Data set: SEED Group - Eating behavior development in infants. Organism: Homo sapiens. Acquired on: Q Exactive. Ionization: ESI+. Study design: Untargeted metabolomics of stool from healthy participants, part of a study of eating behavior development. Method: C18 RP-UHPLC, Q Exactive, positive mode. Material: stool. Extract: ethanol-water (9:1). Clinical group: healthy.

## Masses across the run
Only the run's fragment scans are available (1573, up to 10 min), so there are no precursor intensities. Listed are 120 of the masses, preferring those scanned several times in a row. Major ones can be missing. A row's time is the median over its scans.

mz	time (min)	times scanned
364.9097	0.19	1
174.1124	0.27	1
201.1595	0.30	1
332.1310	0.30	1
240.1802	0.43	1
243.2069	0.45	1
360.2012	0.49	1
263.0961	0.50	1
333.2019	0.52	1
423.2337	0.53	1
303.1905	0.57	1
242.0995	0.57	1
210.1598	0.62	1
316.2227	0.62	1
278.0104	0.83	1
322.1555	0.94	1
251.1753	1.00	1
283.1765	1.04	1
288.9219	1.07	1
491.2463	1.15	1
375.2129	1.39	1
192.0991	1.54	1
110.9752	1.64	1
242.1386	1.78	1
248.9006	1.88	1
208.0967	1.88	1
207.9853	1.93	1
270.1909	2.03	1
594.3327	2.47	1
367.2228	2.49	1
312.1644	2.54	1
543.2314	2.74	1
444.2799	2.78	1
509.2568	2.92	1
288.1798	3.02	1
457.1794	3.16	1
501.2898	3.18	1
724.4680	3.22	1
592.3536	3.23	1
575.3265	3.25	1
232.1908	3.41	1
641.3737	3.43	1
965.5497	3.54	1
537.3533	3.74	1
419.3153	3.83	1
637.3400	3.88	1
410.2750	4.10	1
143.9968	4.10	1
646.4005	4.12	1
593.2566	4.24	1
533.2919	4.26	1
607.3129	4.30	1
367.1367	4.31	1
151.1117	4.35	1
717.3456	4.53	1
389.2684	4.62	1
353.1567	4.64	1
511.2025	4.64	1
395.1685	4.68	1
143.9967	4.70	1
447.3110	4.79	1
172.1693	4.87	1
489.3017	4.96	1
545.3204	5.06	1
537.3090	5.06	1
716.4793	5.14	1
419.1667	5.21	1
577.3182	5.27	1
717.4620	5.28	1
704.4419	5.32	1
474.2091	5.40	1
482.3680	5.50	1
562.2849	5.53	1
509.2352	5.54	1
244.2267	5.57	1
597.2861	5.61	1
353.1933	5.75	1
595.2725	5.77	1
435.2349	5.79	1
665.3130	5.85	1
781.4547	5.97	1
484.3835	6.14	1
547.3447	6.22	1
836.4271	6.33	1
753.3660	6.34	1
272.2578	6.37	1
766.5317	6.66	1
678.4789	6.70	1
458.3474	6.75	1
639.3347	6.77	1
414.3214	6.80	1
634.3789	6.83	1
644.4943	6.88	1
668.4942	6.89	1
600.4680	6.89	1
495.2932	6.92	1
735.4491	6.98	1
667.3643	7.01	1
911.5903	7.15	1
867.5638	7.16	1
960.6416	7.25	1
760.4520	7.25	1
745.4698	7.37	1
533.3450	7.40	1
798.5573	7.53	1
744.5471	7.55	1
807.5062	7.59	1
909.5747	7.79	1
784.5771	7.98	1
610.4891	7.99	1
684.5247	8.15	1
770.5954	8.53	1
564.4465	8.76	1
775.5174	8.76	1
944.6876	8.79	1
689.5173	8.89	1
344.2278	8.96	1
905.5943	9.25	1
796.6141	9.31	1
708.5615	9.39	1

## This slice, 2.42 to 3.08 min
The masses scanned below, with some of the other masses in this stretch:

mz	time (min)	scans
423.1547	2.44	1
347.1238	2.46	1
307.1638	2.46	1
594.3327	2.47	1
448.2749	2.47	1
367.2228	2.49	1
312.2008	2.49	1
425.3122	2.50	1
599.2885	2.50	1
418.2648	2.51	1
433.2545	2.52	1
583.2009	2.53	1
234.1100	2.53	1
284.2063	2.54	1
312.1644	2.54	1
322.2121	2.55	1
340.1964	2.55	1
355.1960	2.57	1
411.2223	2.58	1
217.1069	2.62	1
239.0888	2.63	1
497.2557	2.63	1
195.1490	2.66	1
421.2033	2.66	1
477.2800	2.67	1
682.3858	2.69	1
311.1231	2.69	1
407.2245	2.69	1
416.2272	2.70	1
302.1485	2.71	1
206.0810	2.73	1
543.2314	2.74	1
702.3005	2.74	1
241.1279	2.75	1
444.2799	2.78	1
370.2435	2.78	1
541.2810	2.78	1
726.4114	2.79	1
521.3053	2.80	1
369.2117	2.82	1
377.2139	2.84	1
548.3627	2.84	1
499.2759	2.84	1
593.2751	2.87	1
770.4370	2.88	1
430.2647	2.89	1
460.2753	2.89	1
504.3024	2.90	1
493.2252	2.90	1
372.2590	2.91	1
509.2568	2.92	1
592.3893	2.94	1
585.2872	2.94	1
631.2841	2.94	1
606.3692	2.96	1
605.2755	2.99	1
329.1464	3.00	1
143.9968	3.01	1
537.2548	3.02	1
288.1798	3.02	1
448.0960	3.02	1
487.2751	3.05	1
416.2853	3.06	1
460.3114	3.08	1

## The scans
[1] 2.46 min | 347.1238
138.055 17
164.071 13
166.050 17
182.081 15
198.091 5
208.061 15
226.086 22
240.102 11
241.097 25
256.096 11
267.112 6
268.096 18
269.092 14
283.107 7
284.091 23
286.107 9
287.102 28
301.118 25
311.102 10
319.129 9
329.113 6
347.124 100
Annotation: Ion C17H19N2O6+, likely [M+H]+ of C17H18N2O6; structure open.
Peak assignments: 138.055 = C7H8NO2+ | 164.071 = C9H10NO2+ | 166.050 = C8H8NO3+ | 182.081 = C9H12NO3+ | 198.091 = C13H12NO+ | 208.061 = C10H10NO4+ | 226.086 = C14H12NO2+ | 240.102 = C15H14NO2+ | 241.097 = C14H13N2O2+ | 256.096 = C15H14NO3+ (loss of C2H5NO3) | 267.112 = C16H15N2O2+ (loss of CH4O4) | 268.096 = C16H14NO3+ (loss of CH5NO3) | 269.092 = C15H13N2O3+ (loss of C2H6O3) | 283.107 = C16H15N2O3+ (loss of CH2O2 + H2O) | 284.091 = C16H14NO4+ (loss of CH5NO2) | 286.107 = C16H16NO4+ (loss of CH3NO2) | 287.102 = C15H15N2O4+ (loss of C2H4O2) | 301.118 = C16H17N2O4+ (loss of CH2O2) | 311.102 = C17H15N2O4+ (loss of 2 H2O) | 319.129 = C16H19N2O5+ (loss of CO) | 329.113 = C17H17N2O5+ (loss of H2O) | 347.124 = C17H19N2O6+ precursor

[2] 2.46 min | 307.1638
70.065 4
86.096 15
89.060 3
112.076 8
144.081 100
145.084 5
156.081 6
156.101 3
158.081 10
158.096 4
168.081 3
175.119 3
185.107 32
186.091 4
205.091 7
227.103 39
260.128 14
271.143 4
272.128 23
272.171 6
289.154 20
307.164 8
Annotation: Best ion formula, uncertain: C16H23N2O4+. This scan alone may not settle the call.
Peak assignments: 70.065 = C4H8N+ | 86.096 = C5H12N+ | 112.076 = C6H10NO+ | 144.081 = C10H10N+ | 156.081 = C11H10N+ | 158.081 = C7H12NO3+ | 158.096 = C11H12N+ | 185.107 = C12H13N2+ | 186.091 = C12H12NO+ | 227.103 = C10H15N2O4+ (loss of C6H8) | 260.128 = C15H18NO3+ (loss of CH5NO) | 271.143 = C16H19N2O2+ (loss of 2 H2O) | 272.128 = C16H18NO3+ (loss of H2O + NH3) | 289.154 = C16H21N2O3+ (loss of H2O) | 307.164 = C16H23N2O4+ precursor

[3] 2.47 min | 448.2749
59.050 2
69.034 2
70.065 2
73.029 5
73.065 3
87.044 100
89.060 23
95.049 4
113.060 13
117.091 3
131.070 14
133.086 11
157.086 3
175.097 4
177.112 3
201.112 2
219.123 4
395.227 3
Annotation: Best ion formula, uncertain: C18H42NO11+.
Peak assignments: 73.029 = C3H5O2+ | 87.044 = C4H7O2+ | 89.060 = C4H9O2+ | 95.049 = C6H7O+ | 113.060 = C6H9O2+ | 131.070 = C6H11O3+ | 175.097 = C8H15O4+ | 219.123 = C10H19O5+

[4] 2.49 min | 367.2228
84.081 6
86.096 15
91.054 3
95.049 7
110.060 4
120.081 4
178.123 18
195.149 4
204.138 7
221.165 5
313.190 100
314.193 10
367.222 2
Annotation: Best formula C19H30N2O5 as [M+H]+; not identified further.
Peak assignments: 84.081 = C5H10N+ | 86.096 = C5H12N+ | 95.049 = C6H7O+ | 110.060 = C6H8NO+ | 178.123 = C11H16NO+ | 195.149 = C11H19N2O+ | 204.138 = C13H18NO+ | 221.165 = C13H21N2O+ | 313.190 = C19H25N2O2+ (loss of 3 H2O) | 367.222 = C19H31N2O5+ precursor

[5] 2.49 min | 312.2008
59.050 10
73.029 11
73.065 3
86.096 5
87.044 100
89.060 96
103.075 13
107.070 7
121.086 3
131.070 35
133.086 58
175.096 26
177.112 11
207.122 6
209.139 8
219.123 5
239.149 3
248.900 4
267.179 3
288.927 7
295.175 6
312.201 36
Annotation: Ion C13H30NO7+, likely [M+NH4]+ of C13H26O7; structure open.
Peak assignments: 59.050 = C3H7O+ | 73.029 = C3H5O2+ | 87.044 = C4H7O2+ | 89.060 = C4H9O2+ | 103.075 = C5H11O2+ | 107.070 = C4H11O3+ | 131.070 = C6H11O3+ | 177.112 = C8H17O4+ | 207.122 = C9H19O5+ | 219.123 = C10H19O5+ | 295.175 = C13H27O7+ (loss of NH3) | 312.201 = C13H30NO7+ precursor
Ranked candidates for C13H26O7 [M+NH4]+: COCCOCCOCCOCCOCCC(=O)OC, p=0.29 | OCCOCCOCCOCCOCCOCC1CO1, p=0.04 | COCCOCCOCCOCCOCCOCC=O, p=0.04 | none of these, p=0.63

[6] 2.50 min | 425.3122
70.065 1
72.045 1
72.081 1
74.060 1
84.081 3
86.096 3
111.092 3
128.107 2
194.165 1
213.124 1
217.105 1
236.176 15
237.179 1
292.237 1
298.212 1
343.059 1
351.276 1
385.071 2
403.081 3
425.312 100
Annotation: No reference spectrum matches. Candidate ion formulas, none certain: C22H41N4O4+, score 0.60. Top candidate: [M+H]+ of C22H40N4O4. If C22H41N4O4+: assigned product ions: 351.276 C19H35N4O2+, 292.237 C17H30N3O+, 236.176 C13H22N3O+, 213.124 C10H17N2O3+, 194.165 C11H20N3+, 128.107 C7H14NO+, 111.092 C6H11N2+, 86.096 C5H12N+, 84.081 C5H10N+, 72.045 C3H6NO+, 70.065 C4H8N+.

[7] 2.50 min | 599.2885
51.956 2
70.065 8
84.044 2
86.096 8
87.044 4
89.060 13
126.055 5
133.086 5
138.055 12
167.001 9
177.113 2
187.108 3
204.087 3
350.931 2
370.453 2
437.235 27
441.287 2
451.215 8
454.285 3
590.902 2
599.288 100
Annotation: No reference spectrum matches. No formula scored well. Losses from the precursor: C6H10O5 to 437.235. Low-mass fragments fit 138.055 C7H8NO2+, 126.055 C6H8NO2+, 89.060 C4H9O2+, 87.044 C4H7O2+, 86.096 C5H12N+, 84.044 C4H6NO+, 70.065 C4H8N+. Commonly read as 89.060 (polyethylene glycol unit), 86.096 (leucine or isoleucine immonium), 70.065 (proline immonium), though other structures fit.

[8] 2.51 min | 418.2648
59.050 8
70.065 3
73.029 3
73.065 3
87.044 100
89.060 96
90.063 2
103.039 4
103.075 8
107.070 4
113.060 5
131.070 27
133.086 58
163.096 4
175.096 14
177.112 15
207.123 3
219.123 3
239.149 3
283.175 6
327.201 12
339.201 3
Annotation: Ion C17H40NO10+, likely [M+NH4]+ of C17H36O10; structure open.
Peak assignments: 59.050 = C3H7O+ | 87.044 = C4H7O2+ | 89.060 = C4H9O2+ | 103.075 = C5H11O2+ | 113.060 = C6H9O2+ | 131.070 = C6H11O3+ | 175.096 = C8H15O4+ | 177.112 = C8H17O4+ | 283.175 = C12H27O7+ | 327.201 = C14H31O8+ (loss of C3H9NO2)

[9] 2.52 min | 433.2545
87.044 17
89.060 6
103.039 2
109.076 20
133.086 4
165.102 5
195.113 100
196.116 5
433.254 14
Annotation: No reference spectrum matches. Candidate ion formulas, none certain: C20H37N2O8+, score 0.47. Low-mass fragments fit 109.076 C6H9N2+, 89.060 C4H9O2+, 87.044 C4H7O2+.

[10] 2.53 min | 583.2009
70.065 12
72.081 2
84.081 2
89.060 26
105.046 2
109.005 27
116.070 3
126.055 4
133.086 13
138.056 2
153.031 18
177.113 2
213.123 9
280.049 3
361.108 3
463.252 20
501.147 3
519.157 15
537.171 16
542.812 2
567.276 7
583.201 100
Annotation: Best ion formula, uncertain: C23H36KN4O11+. Another ion of the same compound would help confirm this.
Peak assignments: 70.065 = C4H8N+ | 72.081 = C4H10N+ | 84.081 = C5H10N+ | 89.060 = C4H9O2+ | 109.005 = C4H6KO+ | 116.070 = C5H10NO2+ | 126.055 = C6H8NO2+ | 138.056 = C7H8NO2+ | 153.031 = C6H10KO2+ | 213.123 = C10H17N2O3+ | 280.049 = C13H11KN3O2+ | 501.147 = C19H30KN2O11+ (loss of C4H6N2) | 537.171 = C22H32KN3O10+• | 583.201 = C23H36KN4O11+ precursor

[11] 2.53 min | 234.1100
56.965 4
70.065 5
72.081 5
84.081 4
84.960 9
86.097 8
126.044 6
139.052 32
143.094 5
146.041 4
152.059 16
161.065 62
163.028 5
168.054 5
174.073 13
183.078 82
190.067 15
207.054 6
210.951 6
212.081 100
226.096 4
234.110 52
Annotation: Best ion formula, uncertain: C11H17NNaO3+. Another ion of the same compound would help confirm this.

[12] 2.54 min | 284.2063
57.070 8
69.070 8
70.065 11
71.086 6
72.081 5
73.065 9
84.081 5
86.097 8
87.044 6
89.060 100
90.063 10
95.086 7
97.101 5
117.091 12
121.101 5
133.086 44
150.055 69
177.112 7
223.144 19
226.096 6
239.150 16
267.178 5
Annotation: Ion C12H30NO6+, likely [M+NH4]+ of C12H26O6; structure open. Class: Organooxygen compounds.
Peak assignments: 57.070 = C4H9+ | 69.070 = C5H9+ | 71.086 = C5H11+ | 73.065 = C4H9O+ | 87.044 = C4H7O2+ | 89.060 = C4H9O2+ | 95.086 = C7H11+ | 97.101 = C7H13+ | 117.091 = C6H13O2+ | 121.101 = C9H13+ | 239.150 = C10H23O6+ (loss of C2H7N)
Ranked candidates for C12H26O6 [M+NH4]+: 3,6,9,12,15-Pentaoxaheptadecan-1-ol, CCOCCOCCOCCOCCOCCO, p=0.15 | none of these, p=0.85

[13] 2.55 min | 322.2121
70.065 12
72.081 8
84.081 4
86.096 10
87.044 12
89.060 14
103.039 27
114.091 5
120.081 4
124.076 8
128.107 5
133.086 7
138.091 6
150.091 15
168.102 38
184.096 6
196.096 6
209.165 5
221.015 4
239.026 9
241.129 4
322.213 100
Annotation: Best ion formula, uncertain: C17H28N3O3+.
Peak assignments: 70.065 = C4H8N+ | 72.081 = C4H10N+ | 84.081 = C5H10N+ | 86.096 = C5H12N+ | 87.044 = C4H7O2+ | 103.039 = C4H7O3+ | 114.091 = C6H12NO+ | 120.081 = C8H10N+ | 124.076 = C7H10NO+ | 128.107 = C7H14NO+ | 138.091 = C8H12NO+ | 150.091 = C9H12NO+ | 168.102 = C9H14NO2+ | 184.096 = C9H14NO3+ | 196.096 = C10H14NO3+ | 209.165 = C12H21N2O+ | 322.213 = C17H28N3O3+ precursor

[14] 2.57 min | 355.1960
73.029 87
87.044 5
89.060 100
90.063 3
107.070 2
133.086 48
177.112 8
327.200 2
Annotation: Ion C15H31O9+, likely [M+H]+ of C15H30O9; structure open. Class: Carboxylic acids and derivatives.
Peak assignments: 73.029 = C3H5O2+ | 87.044 = C4H7O2+ | 89.060 = C4H9O2+ | 177.112 = C8H17O4+
Ranked candidates for C15H30O9 [M+H]+: O=COCCOCCOCCOCCOCCOCCOCCO (in silico), p=0.22 | none of these, p=0.78

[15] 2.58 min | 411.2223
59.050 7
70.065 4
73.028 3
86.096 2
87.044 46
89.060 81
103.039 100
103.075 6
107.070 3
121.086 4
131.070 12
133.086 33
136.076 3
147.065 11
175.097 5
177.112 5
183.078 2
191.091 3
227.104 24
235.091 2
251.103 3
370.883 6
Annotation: Ion C18H35O10+, likely [M+H]+ of C18H34O10; structure open.
Peak assignments: 59.050 = C3H7O+ | 87.044 = C4H7O2+ | 89.060 = C4H9O2+ | 103.039 = C4H7O3+ | 103.075 = C5H11O2+ | 131.070 = C6H11O3+ | 147.065 = C6H11O4+ | 175.097 = C8H15O4+ | 177.112 = C8H17O4+
Ranked candidates for C18H34O10 [M+H]+: O=C1COCCOCCOCCOCCOCCOCCOCCOCCO1 (in silico), p=0.15 | none of these, p=0.85

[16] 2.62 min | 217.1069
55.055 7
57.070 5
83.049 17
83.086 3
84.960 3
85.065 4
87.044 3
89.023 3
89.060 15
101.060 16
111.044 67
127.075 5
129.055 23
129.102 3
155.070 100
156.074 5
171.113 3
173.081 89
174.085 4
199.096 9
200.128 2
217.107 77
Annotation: Composition C10H17O5+; not identified further.
Peak assignments: 55.055 = C4H7+ | 57.070 = C4H9+ | 83.049 = C5H7O+ | 85.065 = C5H9O+ | 89.060 = C4H9O2+ | 101.060 = C5H9O2+ | 111.044 = C6H7O2+ | 127.075 = C7H11O2+ (loss of C3H6O3) | 129.055 = C6H9O3+ (loss of C4H8O2) | 155.070 = C8H11O3+ (loss of C2H6O2) | 173.081 = C8H13O4+ (loss of C2H4O) | 199.096 = C10H15O4+ (loss of H2O) | 217.107 = C10H17O5+ precursor

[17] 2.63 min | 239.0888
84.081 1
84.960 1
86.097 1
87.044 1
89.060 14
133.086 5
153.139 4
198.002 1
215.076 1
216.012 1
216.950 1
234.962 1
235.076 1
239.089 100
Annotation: Tentatively Lactone G (AA-DEG), O=C1CCCCC(=O)OCCOCCO1 (C10H16O5, [M+Na]+). Another ion of the same compound would help confirm this.
Peak assignments: 87.044 = C4H7O2+ | 89.060 = C4H9O2+ | 239.089 = C10H16NaO5+ precursor

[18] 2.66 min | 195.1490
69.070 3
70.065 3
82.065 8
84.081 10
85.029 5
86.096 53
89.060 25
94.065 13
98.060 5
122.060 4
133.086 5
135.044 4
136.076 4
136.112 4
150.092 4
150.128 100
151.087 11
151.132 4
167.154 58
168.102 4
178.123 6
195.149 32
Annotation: Composition C11H19N2O+; not identified further.
Peak assignments: 82.065 = C5H8N+ | 84.081 = C5H10N+ | 86.096 = C5H12N+ | 94.065 = C6H8N+ | 98.060 = C5H8NO+ (loss of C6H11N) | 122.060 = C7H8NO+ (loss of C4H11N) | 150.092 = C9H12NO+ (loss of C2H7N) | 150.128 = C10H16N+ (loss of CH3NO) | 151.087 = C8H11N2O+ (loss of C3H8) | 167.154 = C10H19N2+ (loss of CO) | 178.123 = C11H16NO+ (loss of NH3) | 195.149 = C11H19N2O+ precursor

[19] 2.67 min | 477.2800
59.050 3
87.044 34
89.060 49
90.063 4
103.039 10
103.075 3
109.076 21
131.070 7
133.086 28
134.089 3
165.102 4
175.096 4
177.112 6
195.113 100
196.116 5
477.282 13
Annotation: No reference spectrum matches. Candidate ion formulas, none certain: C22H41N2O9+, score 0.61. If C22H41N2O9+: assigned ions: 195.113 C10H15N2O2+, 177.112 C8H17O4+, 165.102 C9H13N2O+, 131.070 C6H11O3+, 109.076 C6H9N2+, 103.039 C4H7O3+, 89.060 C4H9O2+, 87.044 C4H7O2+.

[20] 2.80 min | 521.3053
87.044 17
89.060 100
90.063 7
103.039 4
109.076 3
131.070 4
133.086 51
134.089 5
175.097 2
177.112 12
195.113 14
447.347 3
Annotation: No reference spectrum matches. Candidate ion formulas, none certain: C24H45N2O10+, score 0.12. Low-mass fragments fit 89.060 C4H9O2+, 87.044 C4H7O2+. Commonly read as 89.060 (polyethylene glycol unit), though other structures fit.

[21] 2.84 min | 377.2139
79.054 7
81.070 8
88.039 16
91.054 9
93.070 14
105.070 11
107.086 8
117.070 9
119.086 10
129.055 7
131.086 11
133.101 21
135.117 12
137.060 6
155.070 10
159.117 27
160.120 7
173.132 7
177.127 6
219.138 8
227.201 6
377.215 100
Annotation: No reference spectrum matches. No formula scored well. Low-mass fragments fit 173.132 C13H17+, 159.117 C12H15+, 155.070 C8H11O3+, 137.060 C8H9O2+, 135.117 C10H15+, 131.086 C10H11+, 129.055 C6H9O3+, 119.086 C9H11+, 117.070 C9H9+, 107.086 C8H11+, 105.070 C8H9+, 93.070 C7H9+, 91.054 C7H7+, 88.039 C3H6NO2+, 81.070 C6H9+, 79.054 C6H7+. Commonly read as 91.054 (benzyl or tropylium), though other structures fit.

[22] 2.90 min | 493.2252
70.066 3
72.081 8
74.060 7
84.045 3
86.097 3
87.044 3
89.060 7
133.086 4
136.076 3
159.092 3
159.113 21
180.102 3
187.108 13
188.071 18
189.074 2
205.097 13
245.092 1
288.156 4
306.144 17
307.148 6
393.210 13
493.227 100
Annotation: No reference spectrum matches. No formula scored well. Low-mass fragments fit 159.113 C7H15N2O2+, 159.092 C10H11N2+, 136.076 C8H10NO+, 89.060 C4H9O2+, 87.044 C4H7O2+, 86.097 C5H12N+, 84.045 C4H6NO+, 74.060 C3H8NO+, 72.081 C4H10N+, 70.066 C4H8N+. Commonly read as 136.076 (tyrosine immonium), 89.060 (polyethylene glycol unit), 84.045 (glutamate or glutamine fragment), though other structures fit.

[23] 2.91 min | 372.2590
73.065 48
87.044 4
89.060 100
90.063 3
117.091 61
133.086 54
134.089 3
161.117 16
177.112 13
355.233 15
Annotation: Likely CCOCCOCCOCCOCCOCCOCCOCCO (C16H34O8, [M+NH4]+). Class: Organooxygen compounds.
Peak assignments: 73.065 = C4H9O+ | 89.060 = C4H9O2+ | 117.091 = C6H13O2+ | 161.117 = C8H17O3+ | 177.112 = C8H17O4+ | 355.233 = C16H35O8+ (loss of NH3)
Ranked candidates for C16H34O8 [M+NH4]+: CCOCCOCCOCCOCCOCCOCCOCCO, p=0.73 | none of these, p=0.27

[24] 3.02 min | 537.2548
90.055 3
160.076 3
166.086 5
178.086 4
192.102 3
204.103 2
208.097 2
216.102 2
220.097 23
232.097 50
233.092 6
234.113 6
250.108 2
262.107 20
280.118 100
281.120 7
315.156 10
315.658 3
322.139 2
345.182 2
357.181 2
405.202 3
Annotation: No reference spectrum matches. Candidate ion formulas, none certain: C25H37N4O9+, score 0.20.

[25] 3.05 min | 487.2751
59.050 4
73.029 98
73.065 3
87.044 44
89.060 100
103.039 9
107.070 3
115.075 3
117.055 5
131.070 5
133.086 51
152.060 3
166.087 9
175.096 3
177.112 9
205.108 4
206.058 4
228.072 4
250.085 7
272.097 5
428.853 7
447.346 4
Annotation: Ion C21H43O12+, likely [M+H]+ of C21H42O12; structure open.
Peak assignments: 73.029 = C3H5O2+ | 87.044 = C4H7O2+ | 89.060 = C4H9O2+ | 103.039 = C4H7O3+ | 117.055 = C5H9O3+ | 131.070 = C6H11O3+ | 177.112 = C8H17O4+
Ranked candidates for C21H42O12 [M+H]+: O=C(O)CCOCCOCCOCCOCCOCCOCCOCCOCCOCCO, p=0.20 | COC(=O)COCCOCCOCCOCCOCCOCCOCCOCCOCCO, p=0.14 | none of these, p=0.66

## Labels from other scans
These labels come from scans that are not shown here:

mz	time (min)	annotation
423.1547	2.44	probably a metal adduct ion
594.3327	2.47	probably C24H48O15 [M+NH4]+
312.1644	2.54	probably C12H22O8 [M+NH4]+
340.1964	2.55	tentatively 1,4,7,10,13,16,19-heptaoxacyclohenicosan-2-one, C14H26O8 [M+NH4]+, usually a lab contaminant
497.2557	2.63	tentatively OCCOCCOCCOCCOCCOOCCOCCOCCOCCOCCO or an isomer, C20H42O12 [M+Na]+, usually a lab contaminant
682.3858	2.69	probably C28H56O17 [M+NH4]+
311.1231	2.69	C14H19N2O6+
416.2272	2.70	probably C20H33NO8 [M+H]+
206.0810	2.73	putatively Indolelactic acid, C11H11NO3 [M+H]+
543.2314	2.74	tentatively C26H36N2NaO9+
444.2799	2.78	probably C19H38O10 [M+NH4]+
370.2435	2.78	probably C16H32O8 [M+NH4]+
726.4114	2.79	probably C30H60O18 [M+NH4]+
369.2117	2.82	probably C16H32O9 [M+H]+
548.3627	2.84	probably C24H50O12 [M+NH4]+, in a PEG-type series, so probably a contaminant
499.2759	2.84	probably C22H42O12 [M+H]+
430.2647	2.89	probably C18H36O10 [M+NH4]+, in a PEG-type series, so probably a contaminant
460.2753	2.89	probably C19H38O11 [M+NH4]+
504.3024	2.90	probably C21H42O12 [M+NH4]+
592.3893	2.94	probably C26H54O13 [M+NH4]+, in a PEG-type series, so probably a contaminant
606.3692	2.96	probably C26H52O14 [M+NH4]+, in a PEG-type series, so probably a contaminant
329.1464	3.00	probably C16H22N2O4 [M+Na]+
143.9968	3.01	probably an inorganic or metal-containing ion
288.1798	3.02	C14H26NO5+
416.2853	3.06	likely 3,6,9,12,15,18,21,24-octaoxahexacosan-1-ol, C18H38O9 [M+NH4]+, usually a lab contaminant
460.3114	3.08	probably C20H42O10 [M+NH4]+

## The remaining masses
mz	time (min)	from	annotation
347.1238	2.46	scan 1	probably C17H18N2O6 [M+H]+
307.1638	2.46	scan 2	tentatively C16H23N2O4+
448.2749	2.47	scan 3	tentatively C18H42NO11+
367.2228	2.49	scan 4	probably C19H30N2O5 [M+H]+
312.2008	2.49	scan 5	probably C13H26O7 [M+NH4]+
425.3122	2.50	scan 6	unassigned
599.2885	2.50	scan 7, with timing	probably [M+Na]+ of the molecule that gives 594.3327 (C24H48O15)
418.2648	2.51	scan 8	probably C17H36O10 [M+NH4]+
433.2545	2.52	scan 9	unassigned
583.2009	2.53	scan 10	tentatively C23H36KN4O11+
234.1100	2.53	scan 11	tentatively C11H17NNaO3+
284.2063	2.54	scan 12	probably C12H26O6 [M+NH4]+
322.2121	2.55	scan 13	tentatively C17H28N3O3+
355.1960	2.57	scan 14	probably C15H30O9 [M+H]+, in a PEG-type series, so probably a contaminant
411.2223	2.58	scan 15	probably C18H34O10 [M+H]+
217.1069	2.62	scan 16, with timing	probably [M+H]+ of the molecule that gives 239.0888 (tentatively Lactone G (AA-DEG)), usually a lab contaminant
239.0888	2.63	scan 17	tentatively Lactone G (AA-DEG), C10H16O5 [M+Na]+, usually a lab contaminant
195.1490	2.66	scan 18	C11H19N2O+
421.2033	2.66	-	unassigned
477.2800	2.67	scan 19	unassigned
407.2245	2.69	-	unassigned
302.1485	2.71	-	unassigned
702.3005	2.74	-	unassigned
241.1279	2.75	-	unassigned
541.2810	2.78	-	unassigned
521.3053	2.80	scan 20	unassigned
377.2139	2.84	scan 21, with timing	probably [M+Na]+ of the molecule that gives 372.2590 (likely CCOCCOCCOCCOCCOCCOCCOCCO), usually a lab contaminant
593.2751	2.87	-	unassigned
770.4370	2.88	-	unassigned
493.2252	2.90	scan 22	unassigned
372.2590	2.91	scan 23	likely CCOCCOCCOCCOCCOCCOCCOCCO, C16H34O8 [M+NH4]+, usually a lab contaminant
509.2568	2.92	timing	probably [M+Na]+ of the molecule that gives 504.3024 (C21H42O12)
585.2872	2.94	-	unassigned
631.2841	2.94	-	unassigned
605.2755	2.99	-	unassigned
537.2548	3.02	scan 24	unassigned
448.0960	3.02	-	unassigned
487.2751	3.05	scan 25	probably C21H42O12 [M+H]+, in a PEG-type series, so probably a contaminant

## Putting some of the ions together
- At 2.47 min, 2 masses probably come from one molecule, C24H48O15: 594.3327 [M+NH4]+ and 599.2885 [M+Na]+.
- At 2.63 min, 2 masses probably come from one molecule, tentatively Lactone G (AA-DEG) (C10H16O5), usually a lab contaminant: 239.0888 [M+Na]+ and 217.1069 [M+H]+.
- At 2.90 min, 2 masses probably come from one molecule, C21H42O12: 504.3024 [M+NH4]+ and 509.2568 [M+Na]+.
- At 2.91 min, 2 masses probably come from one molecule, likely CCOCCOCCOCCOCCOCCOCCOCCO (C16H34O8), usually a lab contaminant: 372.2590 [M+NH4]+ and 377.2139 [M+Na]+.